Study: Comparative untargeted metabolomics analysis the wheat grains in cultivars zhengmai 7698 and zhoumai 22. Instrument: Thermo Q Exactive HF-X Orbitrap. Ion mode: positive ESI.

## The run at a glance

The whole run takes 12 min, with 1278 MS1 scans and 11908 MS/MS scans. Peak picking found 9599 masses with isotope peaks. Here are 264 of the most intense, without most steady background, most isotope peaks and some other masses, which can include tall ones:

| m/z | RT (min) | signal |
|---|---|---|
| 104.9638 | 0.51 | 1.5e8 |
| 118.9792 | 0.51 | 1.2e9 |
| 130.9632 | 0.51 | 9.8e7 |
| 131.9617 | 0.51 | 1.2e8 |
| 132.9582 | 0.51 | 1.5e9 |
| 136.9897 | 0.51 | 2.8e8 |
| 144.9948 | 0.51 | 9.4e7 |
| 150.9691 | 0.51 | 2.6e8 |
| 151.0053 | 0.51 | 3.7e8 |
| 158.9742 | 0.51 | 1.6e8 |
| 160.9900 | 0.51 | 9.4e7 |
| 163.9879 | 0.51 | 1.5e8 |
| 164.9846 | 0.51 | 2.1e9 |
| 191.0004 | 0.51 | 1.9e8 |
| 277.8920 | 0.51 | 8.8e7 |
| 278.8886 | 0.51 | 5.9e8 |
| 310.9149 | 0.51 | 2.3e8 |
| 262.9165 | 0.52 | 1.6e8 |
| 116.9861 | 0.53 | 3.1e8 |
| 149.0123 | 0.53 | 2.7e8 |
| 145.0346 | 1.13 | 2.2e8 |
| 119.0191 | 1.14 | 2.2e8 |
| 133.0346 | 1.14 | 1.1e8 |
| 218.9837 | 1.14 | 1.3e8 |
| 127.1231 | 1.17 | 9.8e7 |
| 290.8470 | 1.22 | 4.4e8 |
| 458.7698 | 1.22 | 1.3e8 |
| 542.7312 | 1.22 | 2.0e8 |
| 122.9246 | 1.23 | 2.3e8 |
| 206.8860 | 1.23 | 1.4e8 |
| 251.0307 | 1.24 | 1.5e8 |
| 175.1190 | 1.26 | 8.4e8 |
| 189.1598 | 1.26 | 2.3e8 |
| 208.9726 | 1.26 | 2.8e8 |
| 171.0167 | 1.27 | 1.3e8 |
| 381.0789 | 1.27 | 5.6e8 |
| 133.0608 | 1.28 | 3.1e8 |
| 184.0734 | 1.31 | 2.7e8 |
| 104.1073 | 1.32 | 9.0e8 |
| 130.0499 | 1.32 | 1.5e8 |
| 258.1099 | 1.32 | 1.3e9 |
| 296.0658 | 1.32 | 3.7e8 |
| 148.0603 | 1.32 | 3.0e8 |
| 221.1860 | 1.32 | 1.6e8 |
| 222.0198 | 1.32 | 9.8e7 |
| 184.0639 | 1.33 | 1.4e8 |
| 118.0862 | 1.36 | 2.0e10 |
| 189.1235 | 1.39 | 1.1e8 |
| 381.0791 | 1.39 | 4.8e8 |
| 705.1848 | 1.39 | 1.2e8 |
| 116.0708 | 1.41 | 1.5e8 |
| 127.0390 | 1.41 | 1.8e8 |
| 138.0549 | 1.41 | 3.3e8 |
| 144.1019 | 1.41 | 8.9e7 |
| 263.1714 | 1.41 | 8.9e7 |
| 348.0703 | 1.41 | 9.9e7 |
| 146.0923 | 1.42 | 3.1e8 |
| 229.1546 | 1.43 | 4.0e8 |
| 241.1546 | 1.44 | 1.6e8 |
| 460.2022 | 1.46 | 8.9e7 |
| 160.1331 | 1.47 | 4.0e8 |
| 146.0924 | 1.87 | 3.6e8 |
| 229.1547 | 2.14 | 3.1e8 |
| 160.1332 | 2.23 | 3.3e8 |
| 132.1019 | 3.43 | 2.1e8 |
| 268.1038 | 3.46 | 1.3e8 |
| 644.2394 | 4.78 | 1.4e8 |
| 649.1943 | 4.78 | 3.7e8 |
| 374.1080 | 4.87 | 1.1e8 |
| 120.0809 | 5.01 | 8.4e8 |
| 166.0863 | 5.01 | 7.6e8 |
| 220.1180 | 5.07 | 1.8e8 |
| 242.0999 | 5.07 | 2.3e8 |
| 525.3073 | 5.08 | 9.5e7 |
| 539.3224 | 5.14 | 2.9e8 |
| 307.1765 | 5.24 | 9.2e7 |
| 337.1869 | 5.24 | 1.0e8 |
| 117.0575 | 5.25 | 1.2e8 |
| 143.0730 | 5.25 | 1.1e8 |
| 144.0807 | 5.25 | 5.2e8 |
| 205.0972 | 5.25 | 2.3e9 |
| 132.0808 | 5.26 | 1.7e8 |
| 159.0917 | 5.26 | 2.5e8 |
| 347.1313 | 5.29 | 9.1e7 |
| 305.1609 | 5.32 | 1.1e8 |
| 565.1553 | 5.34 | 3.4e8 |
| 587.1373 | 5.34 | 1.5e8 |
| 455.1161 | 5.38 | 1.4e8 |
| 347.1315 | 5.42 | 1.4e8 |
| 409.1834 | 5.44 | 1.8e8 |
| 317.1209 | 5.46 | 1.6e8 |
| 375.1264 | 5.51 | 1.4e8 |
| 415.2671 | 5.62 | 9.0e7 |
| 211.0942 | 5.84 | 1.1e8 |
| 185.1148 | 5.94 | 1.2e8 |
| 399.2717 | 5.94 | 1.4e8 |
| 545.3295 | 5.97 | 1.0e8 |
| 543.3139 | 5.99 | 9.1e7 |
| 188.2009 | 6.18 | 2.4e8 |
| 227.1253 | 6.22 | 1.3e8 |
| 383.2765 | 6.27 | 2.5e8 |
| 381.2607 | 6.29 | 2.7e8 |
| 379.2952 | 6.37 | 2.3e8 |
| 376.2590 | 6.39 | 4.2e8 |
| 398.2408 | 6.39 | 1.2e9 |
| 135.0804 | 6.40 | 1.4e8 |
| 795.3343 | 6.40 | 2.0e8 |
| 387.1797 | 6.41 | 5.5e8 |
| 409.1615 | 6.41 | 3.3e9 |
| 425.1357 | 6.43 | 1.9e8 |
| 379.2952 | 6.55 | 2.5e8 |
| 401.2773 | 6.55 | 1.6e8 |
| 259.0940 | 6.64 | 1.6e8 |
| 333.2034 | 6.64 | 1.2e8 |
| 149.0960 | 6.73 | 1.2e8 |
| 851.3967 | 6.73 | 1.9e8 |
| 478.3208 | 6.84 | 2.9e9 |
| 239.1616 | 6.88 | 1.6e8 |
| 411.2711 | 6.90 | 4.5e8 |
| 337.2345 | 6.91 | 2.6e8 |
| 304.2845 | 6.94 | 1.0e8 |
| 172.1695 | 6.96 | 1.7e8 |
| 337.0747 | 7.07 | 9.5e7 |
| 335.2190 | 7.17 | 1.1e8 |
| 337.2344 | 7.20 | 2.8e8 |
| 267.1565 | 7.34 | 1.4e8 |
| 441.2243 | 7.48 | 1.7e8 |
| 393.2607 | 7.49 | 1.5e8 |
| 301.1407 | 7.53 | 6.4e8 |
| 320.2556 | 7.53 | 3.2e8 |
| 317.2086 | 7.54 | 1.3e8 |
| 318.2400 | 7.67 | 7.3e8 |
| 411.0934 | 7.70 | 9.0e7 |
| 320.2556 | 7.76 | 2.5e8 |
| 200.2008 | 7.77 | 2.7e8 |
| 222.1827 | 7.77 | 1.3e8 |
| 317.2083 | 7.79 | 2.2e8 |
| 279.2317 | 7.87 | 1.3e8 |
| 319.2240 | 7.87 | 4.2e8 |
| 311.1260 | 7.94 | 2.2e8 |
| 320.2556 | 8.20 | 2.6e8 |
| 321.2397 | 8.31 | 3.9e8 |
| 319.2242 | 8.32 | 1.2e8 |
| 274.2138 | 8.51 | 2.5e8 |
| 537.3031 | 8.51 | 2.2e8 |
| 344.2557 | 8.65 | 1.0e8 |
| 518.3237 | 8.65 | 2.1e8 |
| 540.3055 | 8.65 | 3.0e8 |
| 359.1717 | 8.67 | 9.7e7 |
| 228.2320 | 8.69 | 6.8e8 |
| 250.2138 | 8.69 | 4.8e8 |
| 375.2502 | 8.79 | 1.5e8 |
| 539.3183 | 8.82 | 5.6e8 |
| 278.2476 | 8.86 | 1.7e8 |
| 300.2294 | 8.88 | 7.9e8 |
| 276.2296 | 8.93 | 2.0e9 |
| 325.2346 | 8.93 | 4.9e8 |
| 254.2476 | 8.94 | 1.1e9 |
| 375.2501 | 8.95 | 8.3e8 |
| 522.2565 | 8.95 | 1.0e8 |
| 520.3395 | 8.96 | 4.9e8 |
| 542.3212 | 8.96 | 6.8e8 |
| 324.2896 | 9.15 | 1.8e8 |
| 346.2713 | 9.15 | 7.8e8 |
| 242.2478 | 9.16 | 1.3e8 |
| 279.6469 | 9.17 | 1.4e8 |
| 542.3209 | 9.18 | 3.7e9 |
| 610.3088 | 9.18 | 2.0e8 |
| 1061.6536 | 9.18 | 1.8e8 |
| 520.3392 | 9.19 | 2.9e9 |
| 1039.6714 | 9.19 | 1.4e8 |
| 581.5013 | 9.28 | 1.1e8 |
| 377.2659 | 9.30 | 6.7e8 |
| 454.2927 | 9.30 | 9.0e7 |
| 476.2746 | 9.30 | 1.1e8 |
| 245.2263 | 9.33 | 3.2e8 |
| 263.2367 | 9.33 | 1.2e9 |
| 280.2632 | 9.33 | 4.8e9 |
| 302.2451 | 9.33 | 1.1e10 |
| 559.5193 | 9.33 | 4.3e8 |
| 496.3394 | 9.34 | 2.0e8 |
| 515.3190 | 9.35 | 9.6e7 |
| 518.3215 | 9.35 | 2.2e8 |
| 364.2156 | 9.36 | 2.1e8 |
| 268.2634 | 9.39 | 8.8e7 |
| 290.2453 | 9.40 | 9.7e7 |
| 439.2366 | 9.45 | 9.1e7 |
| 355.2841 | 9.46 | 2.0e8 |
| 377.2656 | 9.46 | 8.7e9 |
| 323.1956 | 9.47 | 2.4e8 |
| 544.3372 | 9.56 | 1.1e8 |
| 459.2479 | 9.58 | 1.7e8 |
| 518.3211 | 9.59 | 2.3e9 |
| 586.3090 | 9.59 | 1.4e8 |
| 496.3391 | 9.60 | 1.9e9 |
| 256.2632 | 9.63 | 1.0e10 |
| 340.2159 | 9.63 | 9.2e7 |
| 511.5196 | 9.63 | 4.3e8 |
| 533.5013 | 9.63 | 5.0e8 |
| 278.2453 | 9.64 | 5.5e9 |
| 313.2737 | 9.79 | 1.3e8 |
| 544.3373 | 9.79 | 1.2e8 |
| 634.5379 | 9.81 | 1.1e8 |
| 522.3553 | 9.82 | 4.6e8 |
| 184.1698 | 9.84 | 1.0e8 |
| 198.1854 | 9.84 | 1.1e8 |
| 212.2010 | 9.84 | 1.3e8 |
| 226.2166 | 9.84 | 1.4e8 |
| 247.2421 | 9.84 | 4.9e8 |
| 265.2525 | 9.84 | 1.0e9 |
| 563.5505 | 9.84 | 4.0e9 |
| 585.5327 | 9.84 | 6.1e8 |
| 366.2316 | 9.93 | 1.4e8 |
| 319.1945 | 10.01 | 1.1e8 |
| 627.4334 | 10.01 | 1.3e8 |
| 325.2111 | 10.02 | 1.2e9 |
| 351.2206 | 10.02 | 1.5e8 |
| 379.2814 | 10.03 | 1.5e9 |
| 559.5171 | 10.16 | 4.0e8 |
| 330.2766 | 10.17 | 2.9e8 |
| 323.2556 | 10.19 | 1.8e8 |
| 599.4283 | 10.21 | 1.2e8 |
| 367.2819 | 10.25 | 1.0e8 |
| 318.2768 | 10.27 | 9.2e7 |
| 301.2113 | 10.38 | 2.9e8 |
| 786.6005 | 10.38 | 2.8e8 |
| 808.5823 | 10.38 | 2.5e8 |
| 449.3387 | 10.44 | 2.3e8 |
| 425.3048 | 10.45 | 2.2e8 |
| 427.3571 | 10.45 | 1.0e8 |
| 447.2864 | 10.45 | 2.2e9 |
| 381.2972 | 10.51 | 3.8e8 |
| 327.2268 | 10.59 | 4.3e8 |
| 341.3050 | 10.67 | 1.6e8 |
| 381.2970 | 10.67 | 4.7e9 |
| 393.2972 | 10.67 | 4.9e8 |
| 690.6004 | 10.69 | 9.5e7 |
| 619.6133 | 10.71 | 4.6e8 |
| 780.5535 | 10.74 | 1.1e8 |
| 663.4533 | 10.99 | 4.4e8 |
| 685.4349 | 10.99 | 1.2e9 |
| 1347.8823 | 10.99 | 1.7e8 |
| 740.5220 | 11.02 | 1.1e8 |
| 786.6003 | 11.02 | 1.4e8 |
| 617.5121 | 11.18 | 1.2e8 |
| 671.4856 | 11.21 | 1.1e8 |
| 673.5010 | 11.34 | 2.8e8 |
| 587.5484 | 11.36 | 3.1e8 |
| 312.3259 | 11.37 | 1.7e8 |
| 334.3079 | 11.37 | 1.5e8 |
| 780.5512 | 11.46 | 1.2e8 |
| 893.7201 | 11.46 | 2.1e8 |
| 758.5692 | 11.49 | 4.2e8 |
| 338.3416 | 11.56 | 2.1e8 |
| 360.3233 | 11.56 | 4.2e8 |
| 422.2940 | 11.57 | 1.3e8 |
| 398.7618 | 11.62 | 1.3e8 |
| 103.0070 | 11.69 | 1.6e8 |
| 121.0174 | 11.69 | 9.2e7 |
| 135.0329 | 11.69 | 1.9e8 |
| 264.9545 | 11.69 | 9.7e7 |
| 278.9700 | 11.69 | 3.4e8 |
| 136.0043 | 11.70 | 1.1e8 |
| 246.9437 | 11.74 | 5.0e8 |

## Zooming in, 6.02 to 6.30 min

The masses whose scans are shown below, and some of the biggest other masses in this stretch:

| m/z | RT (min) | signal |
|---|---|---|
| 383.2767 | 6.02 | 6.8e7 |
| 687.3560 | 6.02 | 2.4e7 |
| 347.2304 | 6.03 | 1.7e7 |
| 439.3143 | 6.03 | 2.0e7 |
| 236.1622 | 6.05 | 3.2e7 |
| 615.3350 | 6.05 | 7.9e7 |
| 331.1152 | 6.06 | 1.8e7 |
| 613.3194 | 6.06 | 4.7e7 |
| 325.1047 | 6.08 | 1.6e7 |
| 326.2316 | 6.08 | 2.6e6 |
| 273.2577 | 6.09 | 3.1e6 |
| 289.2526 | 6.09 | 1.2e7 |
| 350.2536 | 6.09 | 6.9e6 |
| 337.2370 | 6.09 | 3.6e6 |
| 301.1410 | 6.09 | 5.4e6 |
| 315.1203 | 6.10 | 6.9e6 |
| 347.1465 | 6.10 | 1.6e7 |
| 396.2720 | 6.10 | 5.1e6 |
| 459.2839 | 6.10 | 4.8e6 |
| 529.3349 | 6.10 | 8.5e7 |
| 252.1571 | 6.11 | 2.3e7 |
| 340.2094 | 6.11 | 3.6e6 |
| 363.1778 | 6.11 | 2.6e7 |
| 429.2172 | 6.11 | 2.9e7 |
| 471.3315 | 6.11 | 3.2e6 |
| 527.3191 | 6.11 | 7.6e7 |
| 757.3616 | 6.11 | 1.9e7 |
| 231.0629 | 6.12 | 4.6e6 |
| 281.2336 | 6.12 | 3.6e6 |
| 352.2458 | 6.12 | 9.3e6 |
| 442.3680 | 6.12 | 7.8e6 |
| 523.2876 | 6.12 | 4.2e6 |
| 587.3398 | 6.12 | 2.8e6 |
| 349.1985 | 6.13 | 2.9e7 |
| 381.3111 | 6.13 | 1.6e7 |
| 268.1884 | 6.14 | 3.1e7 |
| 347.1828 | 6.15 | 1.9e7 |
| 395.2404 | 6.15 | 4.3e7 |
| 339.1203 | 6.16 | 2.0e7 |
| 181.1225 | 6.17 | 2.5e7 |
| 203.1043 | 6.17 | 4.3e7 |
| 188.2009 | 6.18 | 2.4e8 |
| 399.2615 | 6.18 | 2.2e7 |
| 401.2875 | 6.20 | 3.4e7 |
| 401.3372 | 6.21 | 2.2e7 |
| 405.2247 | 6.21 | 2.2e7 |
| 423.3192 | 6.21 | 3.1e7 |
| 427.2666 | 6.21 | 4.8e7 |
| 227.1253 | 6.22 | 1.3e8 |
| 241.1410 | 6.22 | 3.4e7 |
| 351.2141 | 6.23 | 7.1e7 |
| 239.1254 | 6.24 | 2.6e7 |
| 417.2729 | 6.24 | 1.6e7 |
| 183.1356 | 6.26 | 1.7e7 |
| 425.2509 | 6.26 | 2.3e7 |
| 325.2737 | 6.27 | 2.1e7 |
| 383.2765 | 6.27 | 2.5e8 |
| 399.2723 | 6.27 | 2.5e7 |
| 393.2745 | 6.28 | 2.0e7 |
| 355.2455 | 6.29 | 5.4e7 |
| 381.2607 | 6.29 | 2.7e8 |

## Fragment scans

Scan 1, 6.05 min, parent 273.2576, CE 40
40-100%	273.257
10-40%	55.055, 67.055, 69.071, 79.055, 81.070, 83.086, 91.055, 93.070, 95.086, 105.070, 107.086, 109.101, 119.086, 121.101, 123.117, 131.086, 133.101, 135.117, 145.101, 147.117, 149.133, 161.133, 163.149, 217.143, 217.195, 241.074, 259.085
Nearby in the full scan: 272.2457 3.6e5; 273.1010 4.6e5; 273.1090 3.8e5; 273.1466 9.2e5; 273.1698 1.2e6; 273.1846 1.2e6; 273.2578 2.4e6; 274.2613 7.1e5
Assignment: Ion formula C20H33+; adduct and structure open. Confidence 1.00.
Peak assignments:
- 55.055 C4H7+
- 67.055 C5H7+
- 69.071 C5H9+
- 79.055 C6H7+
- 81.070 C6H9+
- 83.086 C6H11+
- 91.055 C7H7+
- 93.070 C7H9+
- 95.086 C7H11+
- 105.070 C8H9+
- 107.086 C8H11+
- 109.101 C8H13+
- 119.086 C9H11+
- 121.101 C9H13+
- 123.117 C9H15+
- 131.086 C10H11+
- 133.101 C10H13+
- 135.117 C10H15+
- 145.101 C11H13+
- 147.117 C11H15+
- 149.133 C11H17+
- 161.133 C12H17+
- 163.149 C12H19+
- 217.195 C16H25+
- 273.257 precursor

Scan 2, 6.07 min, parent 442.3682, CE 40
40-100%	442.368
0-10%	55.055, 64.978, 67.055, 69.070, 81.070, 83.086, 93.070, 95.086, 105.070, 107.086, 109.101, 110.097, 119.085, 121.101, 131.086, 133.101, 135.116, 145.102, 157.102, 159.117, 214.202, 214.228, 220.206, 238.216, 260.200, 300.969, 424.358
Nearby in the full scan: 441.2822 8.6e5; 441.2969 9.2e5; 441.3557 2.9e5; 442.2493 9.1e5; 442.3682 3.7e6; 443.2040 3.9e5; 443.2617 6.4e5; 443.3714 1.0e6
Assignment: Ion formula C29H48NO2+; adduct and structure open. Confidence 0.96.
Peak assignments:
- 55.055 C4H7+
- 67.055 C5H7+
- 69.070 C5H9+
- 81.070 C6H9+
- 83.086 C6H11+
- 93.070 C7H9+
- 95.086 C7H11+
- 105.070 C8H9+
- 107.086 C8H11+
- 109.101 C8H13+
- 110.097 C7H12N+
- 119.085 C9H11+
- 121.101 C9H13+
- 131.086 C10H11+
- 133.101 C10H13+
- 135.116 C10H15+
- 145.102 C11H13+
- 157.102 C12H13+
- 159.117 C12H15+
- 220.206 C15H26N+
- 424.358 C29H46NO+
- 442.368 precursor

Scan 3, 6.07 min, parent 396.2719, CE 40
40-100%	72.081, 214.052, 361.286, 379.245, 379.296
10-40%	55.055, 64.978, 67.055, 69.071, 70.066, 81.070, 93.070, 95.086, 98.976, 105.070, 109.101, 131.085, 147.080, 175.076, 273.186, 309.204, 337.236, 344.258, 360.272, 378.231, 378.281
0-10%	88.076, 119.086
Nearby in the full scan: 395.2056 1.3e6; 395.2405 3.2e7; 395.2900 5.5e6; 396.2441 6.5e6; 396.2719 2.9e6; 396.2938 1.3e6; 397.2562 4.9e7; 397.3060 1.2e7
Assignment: Best ion formula, uncertain: C20H39NNaO5+. Another ion of the same compound would help confirm this. The spectrum may be mixed.

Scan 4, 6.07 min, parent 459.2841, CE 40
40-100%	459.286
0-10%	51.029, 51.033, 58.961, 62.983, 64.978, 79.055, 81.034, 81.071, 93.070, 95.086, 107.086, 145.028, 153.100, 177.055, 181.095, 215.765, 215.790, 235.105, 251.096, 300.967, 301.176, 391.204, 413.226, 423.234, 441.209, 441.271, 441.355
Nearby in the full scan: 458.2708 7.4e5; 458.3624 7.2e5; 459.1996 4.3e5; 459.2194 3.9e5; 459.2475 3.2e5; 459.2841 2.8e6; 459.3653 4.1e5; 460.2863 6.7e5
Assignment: Low-mass fragments fit 107.086 C8H11+, 95.086 C7H11+, 93.070 C7H9+, 81.071 C6H9+, 81.034 C5H5O+, 79.055 C6H7+. No formula scored well. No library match.

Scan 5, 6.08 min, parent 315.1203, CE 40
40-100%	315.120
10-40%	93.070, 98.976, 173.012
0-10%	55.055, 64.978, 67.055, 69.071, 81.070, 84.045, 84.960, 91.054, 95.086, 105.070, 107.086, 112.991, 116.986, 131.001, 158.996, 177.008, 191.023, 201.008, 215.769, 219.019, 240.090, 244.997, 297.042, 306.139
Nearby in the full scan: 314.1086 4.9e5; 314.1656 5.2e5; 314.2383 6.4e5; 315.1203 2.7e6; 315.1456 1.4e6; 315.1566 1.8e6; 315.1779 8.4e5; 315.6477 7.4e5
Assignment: Best ion formula, uncertain: C16H20NaO5+. Another ion of the same compound would help confirm this. The spectrum may be mixed.

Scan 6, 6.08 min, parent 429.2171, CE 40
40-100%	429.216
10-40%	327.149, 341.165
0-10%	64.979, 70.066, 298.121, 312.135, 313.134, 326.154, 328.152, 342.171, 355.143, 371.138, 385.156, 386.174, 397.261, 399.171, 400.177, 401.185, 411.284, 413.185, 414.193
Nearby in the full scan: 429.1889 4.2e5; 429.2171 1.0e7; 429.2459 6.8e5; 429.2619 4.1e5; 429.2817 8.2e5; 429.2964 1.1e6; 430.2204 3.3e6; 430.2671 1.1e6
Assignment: Ion C27H29N2O3+, likely [M+H]+ of C27H28N2O3; structure open. Confidence 0.94. Likely class: Benzopyrans.
Peak assignments:
- 313.134 C21H17N2O+
- 326.154 C23H20NO+
- 327.149 C22H19N2O+
- 341.165 C23H21N2O+
- 385.156 C24H21N2O3+
- 399.171 C25H23N2O3+
- 429.216 precursor
Structure candidates for C27H28N2O3 [M+H]+, most likely first:
- CCN=c1cc2oc3cc(NCC)c(C)cc3c(-c3ccccc3C(=O)OC)c-2cc1C (0.48)
- CCN=c1cc2oc3cc(NCC)ccc3c(-c3ccccc3C(=O)OCC)c-2cc1C (0.06)
- other (0.46)

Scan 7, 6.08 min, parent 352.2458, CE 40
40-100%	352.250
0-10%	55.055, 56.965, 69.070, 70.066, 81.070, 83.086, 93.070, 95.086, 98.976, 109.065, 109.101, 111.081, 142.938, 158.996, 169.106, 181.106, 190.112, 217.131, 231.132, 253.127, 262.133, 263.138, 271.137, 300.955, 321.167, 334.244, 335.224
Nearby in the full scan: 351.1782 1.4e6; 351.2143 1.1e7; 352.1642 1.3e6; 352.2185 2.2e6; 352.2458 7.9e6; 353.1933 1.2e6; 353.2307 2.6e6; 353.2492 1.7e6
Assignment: Low-mass fragments fit 111.081 C7H11O+, 109.101 C8H13+, 95.086 C7H11+, 93.070 C7H9+, 83.086 C6H11+, 81.070 C6H9+, 70.066 C4H8N+, 69.070 C5H9+, 55.055 C4H7+. No formula scored well. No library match.

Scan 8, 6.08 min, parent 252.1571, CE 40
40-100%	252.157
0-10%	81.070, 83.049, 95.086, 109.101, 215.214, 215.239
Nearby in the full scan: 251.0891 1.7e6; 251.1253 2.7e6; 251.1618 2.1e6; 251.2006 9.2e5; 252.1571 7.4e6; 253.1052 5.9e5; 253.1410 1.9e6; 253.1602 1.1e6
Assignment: Best ion formula, uncertain: C12H23NNaO3+. Another ion of the same compound would help confirm this.

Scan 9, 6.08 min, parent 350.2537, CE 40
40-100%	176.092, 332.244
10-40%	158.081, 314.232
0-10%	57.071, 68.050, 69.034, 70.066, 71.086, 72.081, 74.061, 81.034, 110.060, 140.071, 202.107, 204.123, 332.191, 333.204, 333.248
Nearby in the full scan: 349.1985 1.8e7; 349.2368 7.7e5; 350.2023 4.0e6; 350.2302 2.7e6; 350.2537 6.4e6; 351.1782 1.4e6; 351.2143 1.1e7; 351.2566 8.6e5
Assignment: Ion C17H36NO6+, likely [M+H]+ of C17H35NO6; structure open. Confidence 0.77. The spectrum may be mixed.
Peak assignments:
- 68.050 C4H6N+
- 70.066 C4H8N+
- 81.034 C5H5O+
- 158.081 C7H12NO3+
- 176.092 C7H14NO4+
- 204.123 C9H18NO4+
- 332.244 C17H34NO5+
Structure candidates for C17H35NO6 [M+H]+, most likely first:
- CCCCCCCCOCCCN1C(O)C(O)C(O)C(O)C1CO (in silico) (0.10)
- other (0.90)

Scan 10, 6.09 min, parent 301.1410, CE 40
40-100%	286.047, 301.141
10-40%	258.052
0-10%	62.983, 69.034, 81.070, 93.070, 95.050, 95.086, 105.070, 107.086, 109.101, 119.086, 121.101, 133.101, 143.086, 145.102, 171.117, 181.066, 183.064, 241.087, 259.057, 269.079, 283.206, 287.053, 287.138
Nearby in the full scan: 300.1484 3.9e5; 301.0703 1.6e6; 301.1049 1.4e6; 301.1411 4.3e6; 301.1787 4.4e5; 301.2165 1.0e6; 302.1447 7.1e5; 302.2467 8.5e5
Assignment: Best ion formula, uncertain: C16H22NaO4+. The spectrum may be mixed.

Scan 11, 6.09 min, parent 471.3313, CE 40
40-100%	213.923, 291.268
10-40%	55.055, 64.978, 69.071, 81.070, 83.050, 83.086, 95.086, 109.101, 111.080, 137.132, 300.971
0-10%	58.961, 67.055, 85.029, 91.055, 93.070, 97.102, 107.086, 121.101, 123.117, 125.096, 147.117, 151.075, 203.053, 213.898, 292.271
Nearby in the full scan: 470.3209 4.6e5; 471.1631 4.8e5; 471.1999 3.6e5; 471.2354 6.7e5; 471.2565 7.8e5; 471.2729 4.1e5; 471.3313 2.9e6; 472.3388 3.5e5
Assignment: Mass differences fit C6H12O6 to 291.268. Low-mass fragments fit 147.117 C11H15+, 137.132 C10H17+, 125.096 C8H13O+, 123.117 C9H15+, 121.101 C9H13+, 111.080 C7H11O+, 109.101 C8H13+, 107.086 C8H11+, 95.086 C7H11+, 93.070 C7H9+, 85.029 C4H5O2+, 83.086 C6H11+, 83.050 C5H7O+, 81.070 C6H9+, 69.071 C5H9+, 67.055 C5H7+. No formula scored well. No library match.

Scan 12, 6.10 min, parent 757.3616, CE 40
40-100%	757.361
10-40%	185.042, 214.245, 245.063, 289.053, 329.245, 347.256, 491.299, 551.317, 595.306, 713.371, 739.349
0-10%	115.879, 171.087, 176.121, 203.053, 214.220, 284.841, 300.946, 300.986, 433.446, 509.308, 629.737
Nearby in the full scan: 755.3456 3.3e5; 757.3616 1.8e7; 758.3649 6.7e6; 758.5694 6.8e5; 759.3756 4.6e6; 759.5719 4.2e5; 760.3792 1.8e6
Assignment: Ion C35H58NaO16+, likely [M+Na]+ of C35H58O16; structure open. Confidence 0.90.
Peak assignments:
- 185.042 C6H10NaO5+
- 203.053 C6H12NaO6+
- 245.063 C8H14NaO7+
- 289.053 C9H14NaO9+
- 347.256 C20H36NaO3+
- 491.299 C26H44NaO7+
- 757.361 precursor
Structure candidates for C35H58O16 [M+Na]+, most likely first:
- C=CC(C)(CCC=C(C)CCC=C(C)CCC(OC1OC(CO)C(O)C(O)C1O)C(C)(C)O)OC1OC(COC(=O)CC(=O)O)C(O)C(O)C1O (in silico) (0.16)
- other (0.84)

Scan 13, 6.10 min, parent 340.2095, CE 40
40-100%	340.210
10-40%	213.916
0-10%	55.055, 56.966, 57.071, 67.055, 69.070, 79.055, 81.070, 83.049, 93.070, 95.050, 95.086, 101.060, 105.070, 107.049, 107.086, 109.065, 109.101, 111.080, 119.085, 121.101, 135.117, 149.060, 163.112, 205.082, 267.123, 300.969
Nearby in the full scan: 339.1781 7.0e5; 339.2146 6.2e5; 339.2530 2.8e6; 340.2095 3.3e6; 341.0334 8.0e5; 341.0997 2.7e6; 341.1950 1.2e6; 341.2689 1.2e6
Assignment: Low-mass fragments fit 121.101 C9H13+, 119.085 C9H11+, 111.080 C7H11O+, 109.101 C8H13+, 109.065 C7H9O+, 107.086 C8H11+, 107.049 C7H7O+, 105.070 C8H9+, 101.060 C5H9O2+, 95.086 C7H11+, 95.050 C6H7O+, 93.070 C7H9+, 83.049 C5H7O+, 81.070 C6H9+, 79.055 C6H7+, 69.070 C5H9+, 67.055 C5H7+, 57.071 C4H9+, 55.055 C4H7+. No formula scored well. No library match.

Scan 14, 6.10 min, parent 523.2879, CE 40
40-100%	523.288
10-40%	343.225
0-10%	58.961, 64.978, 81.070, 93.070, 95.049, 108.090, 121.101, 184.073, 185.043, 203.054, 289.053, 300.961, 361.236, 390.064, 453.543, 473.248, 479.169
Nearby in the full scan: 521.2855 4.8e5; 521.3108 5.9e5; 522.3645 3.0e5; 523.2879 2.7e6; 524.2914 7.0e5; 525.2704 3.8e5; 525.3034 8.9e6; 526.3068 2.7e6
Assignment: Ion C26H44NaO9+, likely [M+Na]+ of C26H44O9; structure open. Confidence 0.94.
Peak assignments:
- 81.070 C6H9+
- 93.070 C7H9+
- 95.049 C6H7O+
- 121.101 C9H13+
- 185.043 C6H10NaO5+
- 203.054 C6H12NaO6+
- 289.053 C9H14NaO9+
- 343.225 C20H32NaO3+
- 361.236 C20H34NaO4+
- 523.288 precursor

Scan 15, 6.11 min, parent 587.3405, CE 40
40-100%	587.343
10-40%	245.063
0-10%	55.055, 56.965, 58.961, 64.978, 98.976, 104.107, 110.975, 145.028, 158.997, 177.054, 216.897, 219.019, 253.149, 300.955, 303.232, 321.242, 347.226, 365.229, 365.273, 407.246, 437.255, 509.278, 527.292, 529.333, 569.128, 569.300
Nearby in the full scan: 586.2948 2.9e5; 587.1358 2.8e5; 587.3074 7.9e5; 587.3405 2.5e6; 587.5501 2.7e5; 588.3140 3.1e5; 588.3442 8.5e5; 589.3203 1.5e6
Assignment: Low-mass fragments fit 104.107 C5H14NO+, 55.055 C4H7+. No formula scored well. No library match.

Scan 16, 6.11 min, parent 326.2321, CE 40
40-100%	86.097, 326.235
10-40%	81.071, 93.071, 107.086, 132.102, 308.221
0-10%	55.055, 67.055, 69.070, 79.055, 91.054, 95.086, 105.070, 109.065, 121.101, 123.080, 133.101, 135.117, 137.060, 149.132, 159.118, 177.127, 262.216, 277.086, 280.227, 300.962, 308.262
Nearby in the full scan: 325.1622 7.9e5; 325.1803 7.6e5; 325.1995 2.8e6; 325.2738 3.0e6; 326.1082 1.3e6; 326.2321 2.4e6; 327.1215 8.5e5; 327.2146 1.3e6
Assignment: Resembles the [M+H]+ spectrum of JA-L-Ile (CCC=CCC1C(=O)CCC1CC(=O)NC(C(=O)O)C(C)CC, m/z 324.2169); the precursor differs by +H2. That gives C18H31NO4 ([M+H]+). The scaffold is a hypothesis.
Peak assignments:
- 55.055 C4H7+
- 67.055 C5H7+
- 69.070 C5H9+
- 79.055 C6H7+
- 81.071 C6H9+
- 86.097 C5H12N+
- 91.054 C7H7+
- 93.071 C7H9+
- 95.086 C7H11+
- 105.070 C8H9+
- 107.086 C8H11+
- 109.065 C7H9O+
- 121.101 C9H13+
- 123.080 C8H11O+
- 132.102 C6H14NO2+
- 133.101 C10H13+
- 135.117 C10H15+
- 149.132 C11H17+
- 177.127 C12H17O+
- 262.216 C17H28NO+
- 280.227 C17H30NO2+
- 326.235 precursor

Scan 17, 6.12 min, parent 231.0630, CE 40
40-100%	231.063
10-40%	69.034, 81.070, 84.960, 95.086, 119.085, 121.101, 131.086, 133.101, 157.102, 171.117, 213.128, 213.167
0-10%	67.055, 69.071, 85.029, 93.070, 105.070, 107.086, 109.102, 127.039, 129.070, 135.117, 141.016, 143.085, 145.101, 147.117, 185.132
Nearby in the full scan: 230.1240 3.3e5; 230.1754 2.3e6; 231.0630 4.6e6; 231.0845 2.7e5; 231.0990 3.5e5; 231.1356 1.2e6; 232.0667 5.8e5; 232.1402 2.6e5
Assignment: Ion formula C11H12NaO4+; adduct and structure open. Another ion of the same compound would help confirm this.

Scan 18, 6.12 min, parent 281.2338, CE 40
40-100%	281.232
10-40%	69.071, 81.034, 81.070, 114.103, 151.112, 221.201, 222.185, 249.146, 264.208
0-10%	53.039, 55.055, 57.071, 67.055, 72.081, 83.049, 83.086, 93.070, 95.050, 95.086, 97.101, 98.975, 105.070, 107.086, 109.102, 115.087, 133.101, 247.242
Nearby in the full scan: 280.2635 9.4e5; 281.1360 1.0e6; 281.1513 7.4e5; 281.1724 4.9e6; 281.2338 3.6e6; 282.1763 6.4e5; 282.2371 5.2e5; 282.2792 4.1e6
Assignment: Mass differences fit NH3 to 264.208. Tentative formulas, best first: C15H29N4O+ 0.95. If right, neutral C15H28N4O, [M+H]+. If C15H29N4O+: fragments: 264.208 C15H26N3O+, 222.185 C14H24NO+, 221.201 C14H25N2+, 151.112 C10H15O+, 133.101 C10H13+, 115.087 C5H11N2O+, 114.103 C5H12N3+, 109.102 C8H13+, 107.086 C8H11+, 105.070 C8H9+, 97.101 C7H13+, 95.086 C7H11+, 95.050 C6H7O+, 93.070 C7H9+, 83.086 C6H11+, 83.049 C5H7O+, 81.070 C6H9+, 81.034 C5H5O+, 72.081 C4H10N+, 69.071 C5H9+, 67.055 C5H7+, 57.071 C4H9+, 55.055 C4H7+, 53.039 C4H5+. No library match. The spectrum may be mixed.

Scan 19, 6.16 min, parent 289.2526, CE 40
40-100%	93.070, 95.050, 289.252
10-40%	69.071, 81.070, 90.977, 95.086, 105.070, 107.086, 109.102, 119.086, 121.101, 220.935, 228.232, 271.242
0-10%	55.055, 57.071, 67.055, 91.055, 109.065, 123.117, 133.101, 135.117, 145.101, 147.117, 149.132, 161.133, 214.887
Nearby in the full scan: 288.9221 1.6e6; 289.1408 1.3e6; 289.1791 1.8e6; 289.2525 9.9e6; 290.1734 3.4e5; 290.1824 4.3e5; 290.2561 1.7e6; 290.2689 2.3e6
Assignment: Ion formula C20H33O+; adduct and structure open. Confidence 1.00. Likely class: Prenol lipids.
Peak assignments:
- 55.055 C4H7+
- 57.071 C4H9+
- 67.055 C5H7+
- 69.071 C5H9+
- 81.070 C6H9+
- 91.055 C7H7+
- 93.070 C7H9+
- 95.050 C6H7O+
- 95.086 C7H11+
- 105.070 C8H9+
- 107.086 C8H11+
- 109.065 C7H9O+
- 109.102 C8H13+
- 119.086 C9H11+
- 121.101 C9H13+
- 123.117 C9H15+
- 133.101 C10H13+
- 135.117 C10H15+
- 145.101 C11H13+
- 147.117 C11H15+
- 149.132 C11H17+
- 161.133 C12H17+
- 271.242 C20H31+
- 289.252 precursor

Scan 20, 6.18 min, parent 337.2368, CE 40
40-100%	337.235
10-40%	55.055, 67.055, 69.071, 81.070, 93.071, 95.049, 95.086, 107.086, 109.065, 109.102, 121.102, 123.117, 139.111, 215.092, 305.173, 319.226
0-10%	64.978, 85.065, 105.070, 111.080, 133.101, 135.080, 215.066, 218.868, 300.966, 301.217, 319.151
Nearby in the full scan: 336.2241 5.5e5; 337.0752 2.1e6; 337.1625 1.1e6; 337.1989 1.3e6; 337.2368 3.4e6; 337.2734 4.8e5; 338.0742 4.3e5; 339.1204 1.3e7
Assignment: Mass differences fit H2O to 319.226. Low-mass fragments fit 121.102 C9H13+, 109.102 C8H13+, 109.065 C7H9O+, 107.086 C8H11+, 105.070 C8H9+, 95.086 C7H11+, 95.049 C6H7O+, 93.071 C7H9+, 85.065 C5H9O+, 81.070 C6H9+, 69.071 C5H9+, 67.055 C5H7+, 55.055 C4H7+. No formula scored well. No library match. The spectrum may be mixed.

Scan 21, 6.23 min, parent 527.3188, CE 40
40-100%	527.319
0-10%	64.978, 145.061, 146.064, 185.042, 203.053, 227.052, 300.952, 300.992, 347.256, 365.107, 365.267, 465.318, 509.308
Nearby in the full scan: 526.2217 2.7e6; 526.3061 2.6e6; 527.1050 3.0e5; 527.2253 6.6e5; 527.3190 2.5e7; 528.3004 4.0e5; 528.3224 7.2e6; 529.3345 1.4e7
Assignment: Ion C26H48NaO9+, likely [M+Na]+ of C26H48O9; structure open. Confidence 0.94.
Peak assignments:
- 185.042 C6H10NaO5+
- 203.053 C6H12NaO6+
- 227.052 C8H12NaO6+
- 347.256 C20H36NaO3+
- 365.267 C20H38NaO4+
- 509.308 C26H46NaO8+
- 527.319 precursor

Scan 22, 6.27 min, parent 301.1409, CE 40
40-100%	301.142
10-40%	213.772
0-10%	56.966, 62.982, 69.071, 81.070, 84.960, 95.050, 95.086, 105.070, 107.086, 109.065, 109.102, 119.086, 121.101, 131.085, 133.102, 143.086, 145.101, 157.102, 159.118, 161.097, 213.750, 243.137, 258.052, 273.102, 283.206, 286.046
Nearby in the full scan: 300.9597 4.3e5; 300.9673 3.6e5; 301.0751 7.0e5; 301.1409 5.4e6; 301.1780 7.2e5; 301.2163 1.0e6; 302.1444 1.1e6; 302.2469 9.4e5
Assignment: Best ion formula, uncertain: C16H22NaO4+.

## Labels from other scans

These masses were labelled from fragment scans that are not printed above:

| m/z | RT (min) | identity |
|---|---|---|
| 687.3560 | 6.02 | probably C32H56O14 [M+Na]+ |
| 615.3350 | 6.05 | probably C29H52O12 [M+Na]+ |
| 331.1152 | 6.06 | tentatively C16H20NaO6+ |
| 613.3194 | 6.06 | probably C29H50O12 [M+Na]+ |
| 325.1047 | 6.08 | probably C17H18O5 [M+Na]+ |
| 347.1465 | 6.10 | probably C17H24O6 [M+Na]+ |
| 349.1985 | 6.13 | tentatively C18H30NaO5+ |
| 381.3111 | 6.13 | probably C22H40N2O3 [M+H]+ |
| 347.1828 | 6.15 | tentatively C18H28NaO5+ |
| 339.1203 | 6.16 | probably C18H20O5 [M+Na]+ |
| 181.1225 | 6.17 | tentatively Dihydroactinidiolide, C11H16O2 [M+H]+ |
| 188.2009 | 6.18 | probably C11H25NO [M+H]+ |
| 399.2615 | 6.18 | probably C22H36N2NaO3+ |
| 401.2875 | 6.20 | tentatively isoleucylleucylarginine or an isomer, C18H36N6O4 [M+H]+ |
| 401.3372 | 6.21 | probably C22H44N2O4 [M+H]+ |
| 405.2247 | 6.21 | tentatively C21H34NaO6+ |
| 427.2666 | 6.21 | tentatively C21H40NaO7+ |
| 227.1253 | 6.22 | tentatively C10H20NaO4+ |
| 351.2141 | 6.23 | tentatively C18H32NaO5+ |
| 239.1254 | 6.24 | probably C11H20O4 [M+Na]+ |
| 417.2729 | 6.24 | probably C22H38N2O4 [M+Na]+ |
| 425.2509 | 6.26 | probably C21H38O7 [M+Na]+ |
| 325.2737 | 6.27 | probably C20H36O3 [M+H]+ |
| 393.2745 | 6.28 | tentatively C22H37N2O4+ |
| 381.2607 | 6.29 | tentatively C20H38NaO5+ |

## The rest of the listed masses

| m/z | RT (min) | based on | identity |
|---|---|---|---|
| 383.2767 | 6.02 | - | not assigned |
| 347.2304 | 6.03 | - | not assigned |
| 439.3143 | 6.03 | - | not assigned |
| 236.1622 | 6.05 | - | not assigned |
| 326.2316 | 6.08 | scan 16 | probably C18H31NO4 [M+H]+ |
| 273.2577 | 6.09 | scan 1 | C20H33+ |
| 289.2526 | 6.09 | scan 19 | C20H33O+ |
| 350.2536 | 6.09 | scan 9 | probably C17H35NO6 [M+H]+ (the spectrum may be mixed) |
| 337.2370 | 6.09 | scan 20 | not assigned |
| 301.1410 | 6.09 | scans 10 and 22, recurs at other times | tentatively C16H22NaO4+ (the spectrum may be mixed) (perhaps background, or a peak's tail) |
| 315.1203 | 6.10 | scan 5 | tentatively C16H20NaO5+ (the spectrum may be mixed) |
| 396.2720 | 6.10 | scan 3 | tentatively C20H39NNaO5+ (the spectrum may be mixed) |
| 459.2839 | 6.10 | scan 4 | not assigned |
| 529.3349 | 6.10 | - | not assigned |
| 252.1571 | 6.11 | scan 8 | tentatively C12H23NNaO3+ |
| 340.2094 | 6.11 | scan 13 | not assigned |
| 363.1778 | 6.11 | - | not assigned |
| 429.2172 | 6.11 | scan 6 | probably C27H28N2O3 [M+H]+ |
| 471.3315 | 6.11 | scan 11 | not assigned |
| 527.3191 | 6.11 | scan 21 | probably C26H48O9 [M+Na]+ |
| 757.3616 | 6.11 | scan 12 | probably C35H58O16 [M+Na]+ |
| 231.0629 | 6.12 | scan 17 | probably C11H12NaO4+ |
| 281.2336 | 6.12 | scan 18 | not assigned |
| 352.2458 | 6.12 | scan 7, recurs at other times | not assigned (perhaps background, or a peak's tail) |
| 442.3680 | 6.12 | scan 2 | C29H48NO2+ |
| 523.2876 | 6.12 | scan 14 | probably C26H44O9 [M+Na]+ |
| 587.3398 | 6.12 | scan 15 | not assigned |
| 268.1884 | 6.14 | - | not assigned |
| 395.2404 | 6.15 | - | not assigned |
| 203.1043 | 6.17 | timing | probably [M+Na]+ of the molecule that gives 181.1225 (tentatively Dihydroactinidiolide) |
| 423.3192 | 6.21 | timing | probably [M+Na]+ of the molecule that gives 401.3372 (C22H44N2O4) |
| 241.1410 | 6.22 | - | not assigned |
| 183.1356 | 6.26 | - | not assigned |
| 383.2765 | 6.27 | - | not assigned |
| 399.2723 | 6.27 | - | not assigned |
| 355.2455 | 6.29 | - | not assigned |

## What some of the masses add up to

- At 6.17 min, 2 masses probably come from one molecule, tentatively Dihydroactinidiolide (C11H16O2): 181.1225 [M+H]+ and 203.1043 [M+Na]+.
- At 6.21 min, 2 masses probably come from one molecule, C22H44N2O4: 401.3372 [M+H]+ and 423.3192 [M+Na]+.